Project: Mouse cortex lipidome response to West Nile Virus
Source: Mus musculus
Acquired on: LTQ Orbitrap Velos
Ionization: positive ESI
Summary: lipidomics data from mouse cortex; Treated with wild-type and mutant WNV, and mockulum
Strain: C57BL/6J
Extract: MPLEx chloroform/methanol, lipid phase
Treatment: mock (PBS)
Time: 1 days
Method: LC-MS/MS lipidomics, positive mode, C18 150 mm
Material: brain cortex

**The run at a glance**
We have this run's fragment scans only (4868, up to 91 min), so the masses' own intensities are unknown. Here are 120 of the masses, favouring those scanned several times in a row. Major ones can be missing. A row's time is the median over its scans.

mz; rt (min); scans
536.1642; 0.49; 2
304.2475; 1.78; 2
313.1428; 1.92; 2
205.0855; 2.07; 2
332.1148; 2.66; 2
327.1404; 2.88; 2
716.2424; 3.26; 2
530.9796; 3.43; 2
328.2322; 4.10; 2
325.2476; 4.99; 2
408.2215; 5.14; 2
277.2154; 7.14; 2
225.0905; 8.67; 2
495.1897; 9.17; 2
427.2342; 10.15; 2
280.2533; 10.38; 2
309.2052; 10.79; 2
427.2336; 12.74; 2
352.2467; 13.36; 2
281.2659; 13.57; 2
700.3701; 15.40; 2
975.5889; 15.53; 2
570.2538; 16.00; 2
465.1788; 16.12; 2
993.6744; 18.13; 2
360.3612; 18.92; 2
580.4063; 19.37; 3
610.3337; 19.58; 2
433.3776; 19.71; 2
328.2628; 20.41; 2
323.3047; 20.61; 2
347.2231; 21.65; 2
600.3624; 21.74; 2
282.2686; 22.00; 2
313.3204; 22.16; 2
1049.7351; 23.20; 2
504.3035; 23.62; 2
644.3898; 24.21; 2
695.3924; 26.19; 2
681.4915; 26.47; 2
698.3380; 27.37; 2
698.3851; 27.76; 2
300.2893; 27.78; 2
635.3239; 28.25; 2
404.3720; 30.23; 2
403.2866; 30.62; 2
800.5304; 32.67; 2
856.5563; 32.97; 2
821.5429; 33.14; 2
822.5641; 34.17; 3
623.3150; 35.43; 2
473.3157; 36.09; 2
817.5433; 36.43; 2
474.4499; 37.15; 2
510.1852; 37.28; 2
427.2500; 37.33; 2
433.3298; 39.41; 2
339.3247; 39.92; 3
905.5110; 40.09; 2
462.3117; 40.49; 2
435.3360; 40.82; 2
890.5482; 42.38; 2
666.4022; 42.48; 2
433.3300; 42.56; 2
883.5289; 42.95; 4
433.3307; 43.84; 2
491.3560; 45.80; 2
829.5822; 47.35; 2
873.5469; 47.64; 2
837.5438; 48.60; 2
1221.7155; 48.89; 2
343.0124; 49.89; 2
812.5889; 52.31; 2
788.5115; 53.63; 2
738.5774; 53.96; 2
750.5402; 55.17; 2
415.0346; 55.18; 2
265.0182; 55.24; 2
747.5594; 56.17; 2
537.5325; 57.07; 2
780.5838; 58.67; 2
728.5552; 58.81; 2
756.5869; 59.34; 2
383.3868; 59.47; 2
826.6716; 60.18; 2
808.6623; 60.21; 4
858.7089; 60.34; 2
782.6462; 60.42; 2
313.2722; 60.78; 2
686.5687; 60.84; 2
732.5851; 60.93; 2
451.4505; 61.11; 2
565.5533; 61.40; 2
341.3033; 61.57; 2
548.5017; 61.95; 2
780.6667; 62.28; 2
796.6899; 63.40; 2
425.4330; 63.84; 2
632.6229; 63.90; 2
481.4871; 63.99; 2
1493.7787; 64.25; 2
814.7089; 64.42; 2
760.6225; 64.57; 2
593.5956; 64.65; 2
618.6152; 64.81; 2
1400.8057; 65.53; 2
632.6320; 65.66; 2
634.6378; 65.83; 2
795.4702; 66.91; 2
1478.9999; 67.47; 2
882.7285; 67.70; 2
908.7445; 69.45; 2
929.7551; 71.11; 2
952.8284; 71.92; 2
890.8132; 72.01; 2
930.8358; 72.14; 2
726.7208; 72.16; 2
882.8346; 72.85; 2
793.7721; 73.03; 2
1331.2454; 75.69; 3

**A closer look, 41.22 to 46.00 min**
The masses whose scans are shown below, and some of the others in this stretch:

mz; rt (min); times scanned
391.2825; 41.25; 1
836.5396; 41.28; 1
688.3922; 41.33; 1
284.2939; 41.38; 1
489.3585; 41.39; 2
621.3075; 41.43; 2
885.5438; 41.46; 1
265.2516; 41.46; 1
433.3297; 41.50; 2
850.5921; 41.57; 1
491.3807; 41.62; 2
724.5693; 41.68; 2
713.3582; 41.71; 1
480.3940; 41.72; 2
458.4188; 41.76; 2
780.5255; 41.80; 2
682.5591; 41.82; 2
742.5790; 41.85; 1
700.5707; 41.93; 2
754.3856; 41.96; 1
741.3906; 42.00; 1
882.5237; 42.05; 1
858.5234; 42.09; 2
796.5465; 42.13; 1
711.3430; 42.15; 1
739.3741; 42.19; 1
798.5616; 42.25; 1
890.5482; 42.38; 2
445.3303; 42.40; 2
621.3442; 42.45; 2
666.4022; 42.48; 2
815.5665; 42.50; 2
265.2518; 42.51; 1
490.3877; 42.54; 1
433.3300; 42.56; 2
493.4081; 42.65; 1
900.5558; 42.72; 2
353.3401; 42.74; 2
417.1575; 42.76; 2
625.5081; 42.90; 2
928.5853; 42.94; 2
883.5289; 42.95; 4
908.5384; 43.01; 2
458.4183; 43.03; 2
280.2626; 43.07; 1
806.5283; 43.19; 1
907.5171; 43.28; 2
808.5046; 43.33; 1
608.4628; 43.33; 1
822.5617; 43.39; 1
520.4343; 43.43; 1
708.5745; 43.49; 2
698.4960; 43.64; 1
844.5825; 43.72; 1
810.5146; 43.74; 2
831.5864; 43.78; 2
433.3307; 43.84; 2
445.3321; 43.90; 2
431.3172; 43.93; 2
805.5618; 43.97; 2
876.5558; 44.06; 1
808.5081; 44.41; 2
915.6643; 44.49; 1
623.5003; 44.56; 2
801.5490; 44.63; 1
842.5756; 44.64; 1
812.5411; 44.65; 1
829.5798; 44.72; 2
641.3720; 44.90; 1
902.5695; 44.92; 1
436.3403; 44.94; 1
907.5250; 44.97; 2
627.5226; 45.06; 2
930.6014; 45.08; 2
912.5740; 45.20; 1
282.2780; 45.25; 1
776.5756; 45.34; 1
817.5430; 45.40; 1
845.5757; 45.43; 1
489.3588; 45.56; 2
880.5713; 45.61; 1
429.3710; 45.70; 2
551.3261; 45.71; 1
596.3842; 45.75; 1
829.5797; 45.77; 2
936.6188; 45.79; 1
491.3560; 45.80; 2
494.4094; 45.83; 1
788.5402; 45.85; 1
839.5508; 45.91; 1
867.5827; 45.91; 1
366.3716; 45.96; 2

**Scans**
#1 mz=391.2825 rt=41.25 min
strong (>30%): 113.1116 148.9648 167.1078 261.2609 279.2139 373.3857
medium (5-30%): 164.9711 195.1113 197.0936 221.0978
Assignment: Tentative composition C24H39O4+. A better scan would help confirm this. Some main peaks are unassigned, so the spectrum may be mixed.

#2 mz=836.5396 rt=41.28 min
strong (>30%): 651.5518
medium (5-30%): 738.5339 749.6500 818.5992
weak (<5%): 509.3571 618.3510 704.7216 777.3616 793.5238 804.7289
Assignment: Tentative composition C46H79NO10P+. A better scan would help confirm this. Estimated probability 0.76.

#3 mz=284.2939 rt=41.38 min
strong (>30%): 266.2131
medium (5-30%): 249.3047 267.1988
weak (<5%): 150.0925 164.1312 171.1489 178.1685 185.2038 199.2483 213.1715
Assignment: Tentative composition C18H38NO+. Some main peaks are unassigned, so the spectrum may be mixed.

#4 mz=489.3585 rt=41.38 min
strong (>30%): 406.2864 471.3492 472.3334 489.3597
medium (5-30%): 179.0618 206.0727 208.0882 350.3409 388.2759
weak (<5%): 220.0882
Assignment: Candidate ion formulas, none certain: C30H50ClN2O+ 0.13. Losses from the precursor: NH3 to 472.3334, H2O to 471.3492.

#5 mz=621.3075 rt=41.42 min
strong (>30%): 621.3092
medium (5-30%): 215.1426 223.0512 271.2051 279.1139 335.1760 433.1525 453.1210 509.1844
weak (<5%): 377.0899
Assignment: C33H51O7P2+; most likely C33H50O7P2 as [M+H]+. No structure assigned. Estimated probability 0.96.

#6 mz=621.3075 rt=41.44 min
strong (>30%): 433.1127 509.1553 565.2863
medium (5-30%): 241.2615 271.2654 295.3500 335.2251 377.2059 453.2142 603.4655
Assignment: Composition C33H51O7P2+; not identified further. A better scan would help confirm this.

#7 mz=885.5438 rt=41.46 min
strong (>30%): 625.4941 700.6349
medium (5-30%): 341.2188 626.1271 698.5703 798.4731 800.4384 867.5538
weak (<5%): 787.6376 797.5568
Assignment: C47H82O13P+; most likely C47H81O13P as [M+H]+. No structure assigned. A better scan would help confirm this. Estimated probability 0.89.

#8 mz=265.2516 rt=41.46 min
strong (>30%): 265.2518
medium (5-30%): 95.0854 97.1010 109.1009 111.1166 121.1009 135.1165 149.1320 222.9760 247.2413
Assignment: Fragment formulas: 247.2413 C18H31+, 135.1165 C10H15+, 111.1166 C8H15+, 109.1009 C8H13+, 97.1010 C7H13+, 95.0854 C7H11+. Composition C18H33O+; not identified further. Estimated probability 1.00.

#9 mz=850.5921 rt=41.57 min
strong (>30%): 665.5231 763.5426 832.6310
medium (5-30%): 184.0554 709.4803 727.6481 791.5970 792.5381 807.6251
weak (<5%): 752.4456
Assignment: Tentative composition C48H85NO9P+. A better scan would help confirm this.

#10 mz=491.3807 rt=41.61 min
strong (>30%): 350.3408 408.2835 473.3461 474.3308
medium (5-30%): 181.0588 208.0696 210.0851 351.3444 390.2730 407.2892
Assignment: Tentative composition C29H51N2O4+. A better scan would help confirm this.

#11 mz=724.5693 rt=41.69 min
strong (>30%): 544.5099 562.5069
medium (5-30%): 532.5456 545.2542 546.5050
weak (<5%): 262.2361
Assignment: Likely the lipid HexCer 36:3;O2 (C42H77NO8, [M+H]+). Estimated probability 0.70.

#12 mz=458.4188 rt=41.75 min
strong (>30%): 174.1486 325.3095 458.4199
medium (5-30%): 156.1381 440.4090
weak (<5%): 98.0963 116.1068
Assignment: C27H56NO4+; most likely C27H55NO4 as [M+H]+. No structure assigned. Estimated probability 0.94. Likely class: Fatty Acyls.
Structure candidates for C27H55NO4 [M+H]+, most likely first:
  CCCCCCCCCCCCCCCCCC(=O)OC(C)CN(CC(C)O)CC(C)O (in silico) 0.10
  none of these 0.90

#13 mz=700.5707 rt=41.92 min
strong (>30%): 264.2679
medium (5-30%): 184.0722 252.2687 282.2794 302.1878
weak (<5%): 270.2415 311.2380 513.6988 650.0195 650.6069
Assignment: Fragments: 311.2380 C22H31O+, 282.2794 C18H36NO+, 264.2679 C18H34N+, 252.2687 C17H34N+. HexCer 18:1;O2/16:0, C40H77NO8, [M+H]+; hexosylceramide by its class-specific fragments.

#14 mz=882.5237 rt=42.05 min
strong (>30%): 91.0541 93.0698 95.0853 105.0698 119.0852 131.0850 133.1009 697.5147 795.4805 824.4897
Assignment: Assigned product ions: 133.1009 C10H13+, 131.0850 C10H11+, 119.0852 C9H11+, 105.0698 C8H9+, 93.0698 C7H9+, 91.0541 C7H7+. Fragments are those of a phosphatidylserine. Mass fits PS 44:11, C50H76NO10P, as [M+H]+.

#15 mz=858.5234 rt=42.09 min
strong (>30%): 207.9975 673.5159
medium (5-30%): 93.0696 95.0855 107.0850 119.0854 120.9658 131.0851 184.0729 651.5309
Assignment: C46H78NNaO10P+; most likely C46H78NO10P as [M+Na]+. No structure assigned. Estimated probability 0.94. Likely class: Glycerophospholipids.

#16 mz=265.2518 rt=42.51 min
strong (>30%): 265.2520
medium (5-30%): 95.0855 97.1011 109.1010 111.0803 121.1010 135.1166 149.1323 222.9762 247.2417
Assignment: Fragments: 247.2417 C18H31+, 135.1166 C10H15+, 121.1010 C9H13+, 109.1010 C8H13+, 97.1011 C7H13+, 95.0855 C7H11+. Composition C18H33O+; not identified further. Estimated probability 1.00.

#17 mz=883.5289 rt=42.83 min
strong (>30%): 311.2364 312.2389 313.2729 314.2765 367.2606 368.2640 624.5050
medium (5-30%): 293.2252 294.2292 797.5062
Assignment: [M+H]+ of PI 38:6, C47H79O13P. Estimated probability 0.92.

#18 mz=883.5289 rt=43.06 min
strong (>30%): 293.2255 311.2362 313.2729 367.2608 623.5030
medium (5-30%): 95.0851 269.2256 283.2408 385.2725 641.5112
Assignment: Fragment formulas: 313.2729 C19H37O3+, 311.2362 C22H31O+, 293.2255 C22H29+. [M+H]+ of PI 38:6, C47H79O13P. Estimated probability 0.95.

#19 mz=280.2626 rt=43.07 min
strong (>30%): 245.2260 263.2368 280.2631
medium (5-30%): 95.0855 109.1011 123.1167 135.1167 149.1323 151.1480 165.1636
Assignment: Assigned ions: 263.2368 C18H31O+, 245.2260 C18H29+, 165.1636 C12H21+, 123.1167 C9H15+, 109.1011 C8H13+, 95.0855 C7H11+. Composition C18H34NO+; not identified further. Estimated probability 1.00.

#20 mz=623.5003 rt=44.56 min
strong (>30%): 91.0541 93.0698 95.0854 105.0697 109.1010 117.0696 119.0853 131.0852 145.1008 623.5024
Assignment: C41H67O4+; most likely C41H68O5 as [M+H-H2O]+. No structure assigned. Estimated probability 0.96. Likely class: Glycerolipids.

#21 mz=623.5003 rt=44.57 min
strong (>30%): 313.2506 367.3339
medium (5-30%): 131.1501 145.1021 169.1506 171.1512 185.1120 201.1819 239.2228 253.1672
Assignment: Tentative composition C41H67O4+.

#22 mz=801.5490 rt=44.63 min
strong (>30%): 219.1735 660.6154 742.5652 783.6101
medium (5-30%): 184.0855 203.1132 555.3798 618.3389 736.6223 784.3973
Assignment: [M+NH4]+ of C48H69N3O6; best candidate, uncertain: Irganox 3114, CC(C)(C)c1cc(Cn2c(=O)n(Cc3cc(C(C)(C)C)c(O)c(C(C)(C)C)c3)c(=O)n(Cc3cc(C(C)(C)C)c(O)c(C(C)(C)C)c3)c2=O)cc(C(C)(C)C)c1O. Some main peaks are unassigned, so the spectrum may be mixed.

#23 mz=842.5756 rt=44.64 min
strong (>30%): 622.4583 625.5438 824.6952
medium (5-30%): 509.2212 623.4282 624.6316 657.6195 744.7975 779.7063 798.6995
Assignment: Tentative composition C50H76N5O6+. Another ion of the same compound would help confirm this. Estimated probability 0.70.

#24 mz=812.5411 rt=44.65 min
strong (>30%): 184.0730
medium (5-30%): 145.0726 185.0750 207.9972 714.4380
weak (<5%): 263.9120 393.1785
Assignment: A weak lead: PC 36:5;O2, C44H78NO10P, [M+H]+. A better scan would help confirm this. Estimated probability 0.54.

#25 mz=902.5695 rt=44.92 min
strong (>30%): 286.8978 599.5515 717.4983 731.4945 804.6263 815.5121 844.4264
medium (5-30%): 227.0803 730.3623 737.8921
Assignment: Composition C47H85NO13P+; not identified further. Another ion of the same compound would help confirm this.

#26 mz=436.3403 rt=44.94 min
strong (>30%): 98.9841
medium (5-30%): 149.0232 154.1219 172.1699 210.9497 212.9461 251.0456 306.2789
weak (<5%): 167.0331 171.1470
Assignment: Tentative composition C26H46NO4+. A better scan would help confirm this. Some main peaks are unassigned, so the spectrum may be mixed.

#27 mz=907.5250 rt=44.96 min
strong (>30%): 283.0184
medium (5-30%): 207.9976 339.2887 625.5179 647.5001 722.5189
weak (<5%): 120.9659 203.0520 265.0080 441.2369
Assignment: C47H81NaO13P+; most likely C47H81O13P as [M+Na]+. No structure assigned. Estimated probability 0.97. Likely class: Glycerophospholipids.

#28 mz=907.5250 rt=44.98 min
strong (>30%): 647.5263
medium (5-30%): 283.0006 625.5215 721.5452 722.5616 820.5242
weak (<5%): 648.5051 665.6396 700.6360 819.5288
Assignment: C47H81NaO13P+; most likely C47H81O13P as [M+Na]+. No structure assigned. A better scan would help confirm this. Estimated probability 0.91.

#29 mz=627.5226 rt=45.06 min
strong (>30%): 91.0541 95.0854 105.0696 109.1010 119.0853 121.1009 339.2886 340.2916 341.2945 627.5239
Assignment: Fragments with one fitting formula: 121.1009 C9H13+, 119.0853 C9H11+, 109.1010 C8H13+, 95.0854 C7H11+, 91.0541 C7H7+.

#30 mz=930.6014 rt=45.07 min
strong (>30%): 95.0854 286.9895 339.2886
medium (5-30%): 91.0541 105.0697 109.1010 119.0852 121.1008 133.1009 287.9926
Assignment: Assigned ions: 339.2886 C21H39O3+, 119.0852 C9H11+, 95.0854 C7H11+, 91.0541 C7H7+. A weak lead: PI 40:5, C49H85O13P, [M+NH4]+. Estimated probability 0.51.

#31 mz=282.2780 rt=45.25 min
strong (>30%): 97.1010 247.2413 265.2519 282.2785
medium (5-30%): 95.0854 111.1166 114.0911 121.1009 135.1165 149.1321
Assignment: A weak lead: FA 18:1 amide, C18H35NO, [M+H]+. Estimated probability 0.53.

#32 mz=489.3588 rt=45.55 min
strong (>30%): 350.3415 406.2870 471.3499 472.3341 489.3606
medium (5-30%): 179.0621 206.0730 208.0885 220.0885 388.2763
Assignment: Candidate ion formulas, none certain: C30H50ClN2O+ 0.13. Losses from the precursor: NH3 to 472.3341, H2O to 471.3499.

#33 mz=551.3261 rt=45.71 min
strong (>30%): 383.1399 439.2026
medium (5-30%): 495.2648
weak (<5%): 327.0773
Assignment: [M+H]+ of C34H47O4P; best candidate, uncertain: bis(2,4-ditert-butylphenyl) phenyl phosphate, CC(C)(C)c1ccc(OP(=O)(Oc2ccccc2)Oc2ccc(C(C)(C)C)cc2C(C)(C)C)c(C(C)(C)C)c1. Estimated probability 0.55.
Structure candidates for C34H47O4P [M+H]+, most likely first:
  bis(2,4-ditert-butylphenyl) phenyl phosphate, CC(C)(C)c1ccc(OP(=O)(Oc2ccccc2)Oc2ccc(C(C)(C)C)cc2C(C)(C)C)c(C(C)(C)C)c1 0.55
  none of these 0.45

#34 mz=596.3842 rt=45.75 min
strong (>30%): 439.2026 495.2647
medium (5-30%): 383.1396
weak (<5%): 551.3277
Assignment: Candidate ion formulas, none certain: C36H55NO4P+ 0.21.

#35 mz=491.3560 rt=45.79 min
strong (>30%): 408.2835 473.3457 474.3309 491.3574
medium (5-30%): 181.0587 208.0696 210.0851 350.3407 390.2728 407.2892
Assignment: Candidate ion formulas, none certain: C25H48N4NaO4+ 0.25. Losses from the precursor: NH3 to 474.3309, H2O to 473.3457.

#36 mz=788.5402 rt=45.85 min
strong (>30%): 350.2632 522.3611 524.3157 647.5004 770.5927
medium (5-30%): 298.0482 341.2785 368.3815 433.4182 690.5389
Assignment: Assigned product ions: 690.5389 C38H77NO7P+, 647.5004 C36H72O7P+. Likely the lipid PS 36:2 (C42H78NO10P, [M+H]+).

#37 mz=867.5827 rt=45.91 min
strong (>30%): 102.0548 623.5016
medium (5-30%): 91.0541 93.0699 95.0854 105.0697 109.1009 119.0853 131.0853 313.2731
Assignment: Likely the lipid PS 41:6 (C47H80NO10P, [M+NH4]+). Estimated probability 0.75.

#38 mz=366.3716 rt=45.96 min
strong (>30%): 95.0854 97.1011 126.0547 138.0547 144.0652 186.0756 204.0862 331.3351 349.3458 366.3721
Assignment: Composition C24H48NO+; not identified further. Estimated probability 0.95. Likely class: Fatty Acyls.

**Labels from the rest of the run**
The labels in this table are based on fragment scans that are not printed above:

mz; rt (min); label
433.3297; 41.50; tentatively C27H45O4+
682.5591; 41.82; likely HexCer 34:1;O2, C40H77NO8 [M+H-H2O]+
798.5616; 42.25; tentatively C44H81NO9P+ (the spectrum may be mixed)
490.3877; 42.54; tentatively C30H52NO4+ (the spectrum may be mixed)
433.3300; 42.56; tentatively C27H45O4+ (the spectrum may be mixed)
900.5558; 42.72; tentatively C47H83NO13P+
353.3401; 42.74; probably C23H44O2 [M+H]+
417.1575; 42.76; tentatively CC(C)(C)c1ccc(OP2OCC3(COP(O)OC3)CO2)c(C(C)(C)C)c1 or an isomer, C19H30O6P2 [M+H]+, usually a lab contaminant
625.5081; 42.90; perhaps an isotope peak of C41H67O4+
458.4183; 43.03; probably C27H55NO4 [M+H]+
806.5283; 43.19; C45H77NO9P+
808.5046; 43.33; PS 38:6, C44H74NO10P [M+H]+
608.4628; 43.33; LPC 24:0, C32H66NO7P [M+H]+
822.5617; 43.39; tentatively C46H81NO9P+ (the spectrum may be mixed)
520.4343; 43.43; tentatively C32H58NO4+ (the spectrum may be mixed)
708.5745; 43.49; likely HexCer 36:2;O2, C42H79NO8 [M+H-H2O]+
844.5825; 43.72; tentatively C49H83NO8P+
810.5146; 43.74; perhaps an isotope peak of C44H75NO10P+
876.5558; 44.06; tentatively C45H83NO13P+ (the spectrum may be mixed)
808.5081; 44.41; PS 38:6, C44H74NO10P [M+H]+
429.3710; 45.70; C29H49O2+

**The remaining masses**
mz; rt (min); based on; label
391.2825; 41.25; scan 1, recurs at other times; tentatively C24H39O4+ (the spectrum may be mixed) (perhaps background, or a peak's tail)
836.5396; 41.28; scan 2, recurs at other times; tentatively C46H79NO10P+ (perhaps background, or a peak's tail)
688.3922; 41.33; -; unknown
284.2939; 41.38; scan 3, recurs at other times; tentatively C18H38NO+ (the spectrum may be mixed) (perhaps background, or a peak's tail)
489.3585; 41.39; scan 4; unknown
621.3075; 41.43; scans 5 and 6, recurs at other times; probably C33H50O7P2 [M+H]+ (perhaps background, or a peak's tail)
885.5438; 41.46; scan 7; probably C47H81O13P [M+H]+
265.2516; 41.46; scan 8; C18H33O+
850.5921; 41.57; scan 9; tentatively C48H85NO9P+
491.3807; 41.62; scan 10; tentatively C29H51N2O4+
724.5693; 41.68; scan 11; likely HexCer 36:3;O2, C42H77NO8 [M+H]+
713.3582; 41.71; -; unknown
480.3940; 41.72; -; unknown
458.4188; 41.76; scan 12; probably C27H55NO4 [M+H]+
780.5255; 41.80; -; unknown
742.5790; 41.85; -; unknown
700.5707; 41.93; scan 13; HexCer 18:1;O2/16:0, C40H77NO8 [M+H]+
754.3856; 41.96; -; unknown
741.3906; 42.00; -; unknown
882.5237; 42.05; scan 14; PS 44:11, C50H76NO10P [M+H]+
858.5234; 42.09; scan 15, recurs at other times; probably C46H78NO10P [M+Na]+ (perhaps background, or a peak's tail)
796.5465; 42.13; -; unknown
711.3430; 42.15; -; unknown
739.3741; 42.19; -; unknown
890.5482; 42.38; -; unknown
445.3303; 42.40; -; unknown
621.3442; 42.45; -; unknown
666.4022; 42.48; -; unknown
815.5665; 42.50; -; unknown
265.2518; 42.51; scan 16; C18H33O+
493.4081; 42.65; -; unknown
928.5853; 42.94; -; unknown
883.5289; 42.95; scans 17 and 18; PI 38:6, C47H79O13P [M+H]+
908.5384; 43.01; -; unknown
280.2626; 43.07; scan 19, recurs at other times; C18H34NO+ (perhaps background, or a peak's tail)
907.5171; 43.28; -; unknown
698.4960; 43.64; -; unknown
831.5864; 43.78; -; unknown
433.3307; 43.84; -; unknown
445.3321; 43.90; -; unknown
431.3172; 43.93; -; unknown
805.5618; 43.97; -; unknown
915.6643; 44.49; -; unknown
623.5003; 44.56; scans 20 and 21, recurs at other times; probably C41H68O5 [M+H-H2O]+ (perhaps background, or a peak's tail)
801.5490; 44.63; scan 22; tentatively Irganox 3114, C48H69N3O6 [M+NH4]+ (the spectrum may be mixed), usually a lab contaminant
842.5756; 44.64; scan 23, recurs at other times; tentatively C50H76N5O6+ (perhaps background, or a peak's tail)
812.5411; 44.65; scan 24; tentatively PC 36:5;O2, C44H78NO10P [M+H]+
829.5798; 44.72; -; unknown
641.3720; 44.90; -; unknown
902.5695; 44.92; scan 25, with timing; probably [M+NH4]+ of the molecule that gives 907.5250 (C47H81O13P)
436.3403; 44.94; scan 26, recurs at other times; tentatively C26H46NO4+ (the spectrum may be mixed) (perhaps background, or a peak's tail)
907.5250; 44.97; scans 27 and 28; probably C47H81O13P [M+Na]+
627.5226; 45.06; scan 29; unknown
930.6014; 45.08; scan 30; tentatively PI 40:5, C49H85O13P [M+NH4]+
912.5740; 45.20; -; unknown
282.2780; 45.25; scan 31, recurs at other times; tentatively FA 18:1 amide, C18H35NO [M+H]+, usually a lab contaminant (perhaps background, or a peak's tail)
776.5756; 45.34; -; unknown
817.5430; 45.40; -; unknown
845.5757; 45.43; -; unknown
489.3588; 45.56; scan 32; unknown
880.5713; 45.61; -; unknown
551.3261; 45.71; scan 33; tentatively bis(2,4-ditert-butylphenyl) phenyl phosphate, C34H47O4P [M+H]+, usually a lab contaminant
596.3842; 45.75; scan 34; unknown
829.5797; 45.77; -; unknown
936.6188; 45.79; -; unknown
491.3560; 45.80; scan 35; unknown
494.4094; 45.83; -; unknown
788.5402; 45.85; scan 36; likely PS 36:2, C42H78NO10P [M+H]+
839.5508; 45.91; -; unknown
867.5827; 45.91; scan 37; likely PS 41:6, C47H80NO10P [M+NH4]+
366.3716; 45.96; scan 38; C24H48NO+

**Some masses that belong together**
- At 44.97 min, 2 masses probably come from one molecule, C47H81O13P: 907.5250 [M+Na]+ and 902.5695 [M+NH4]+.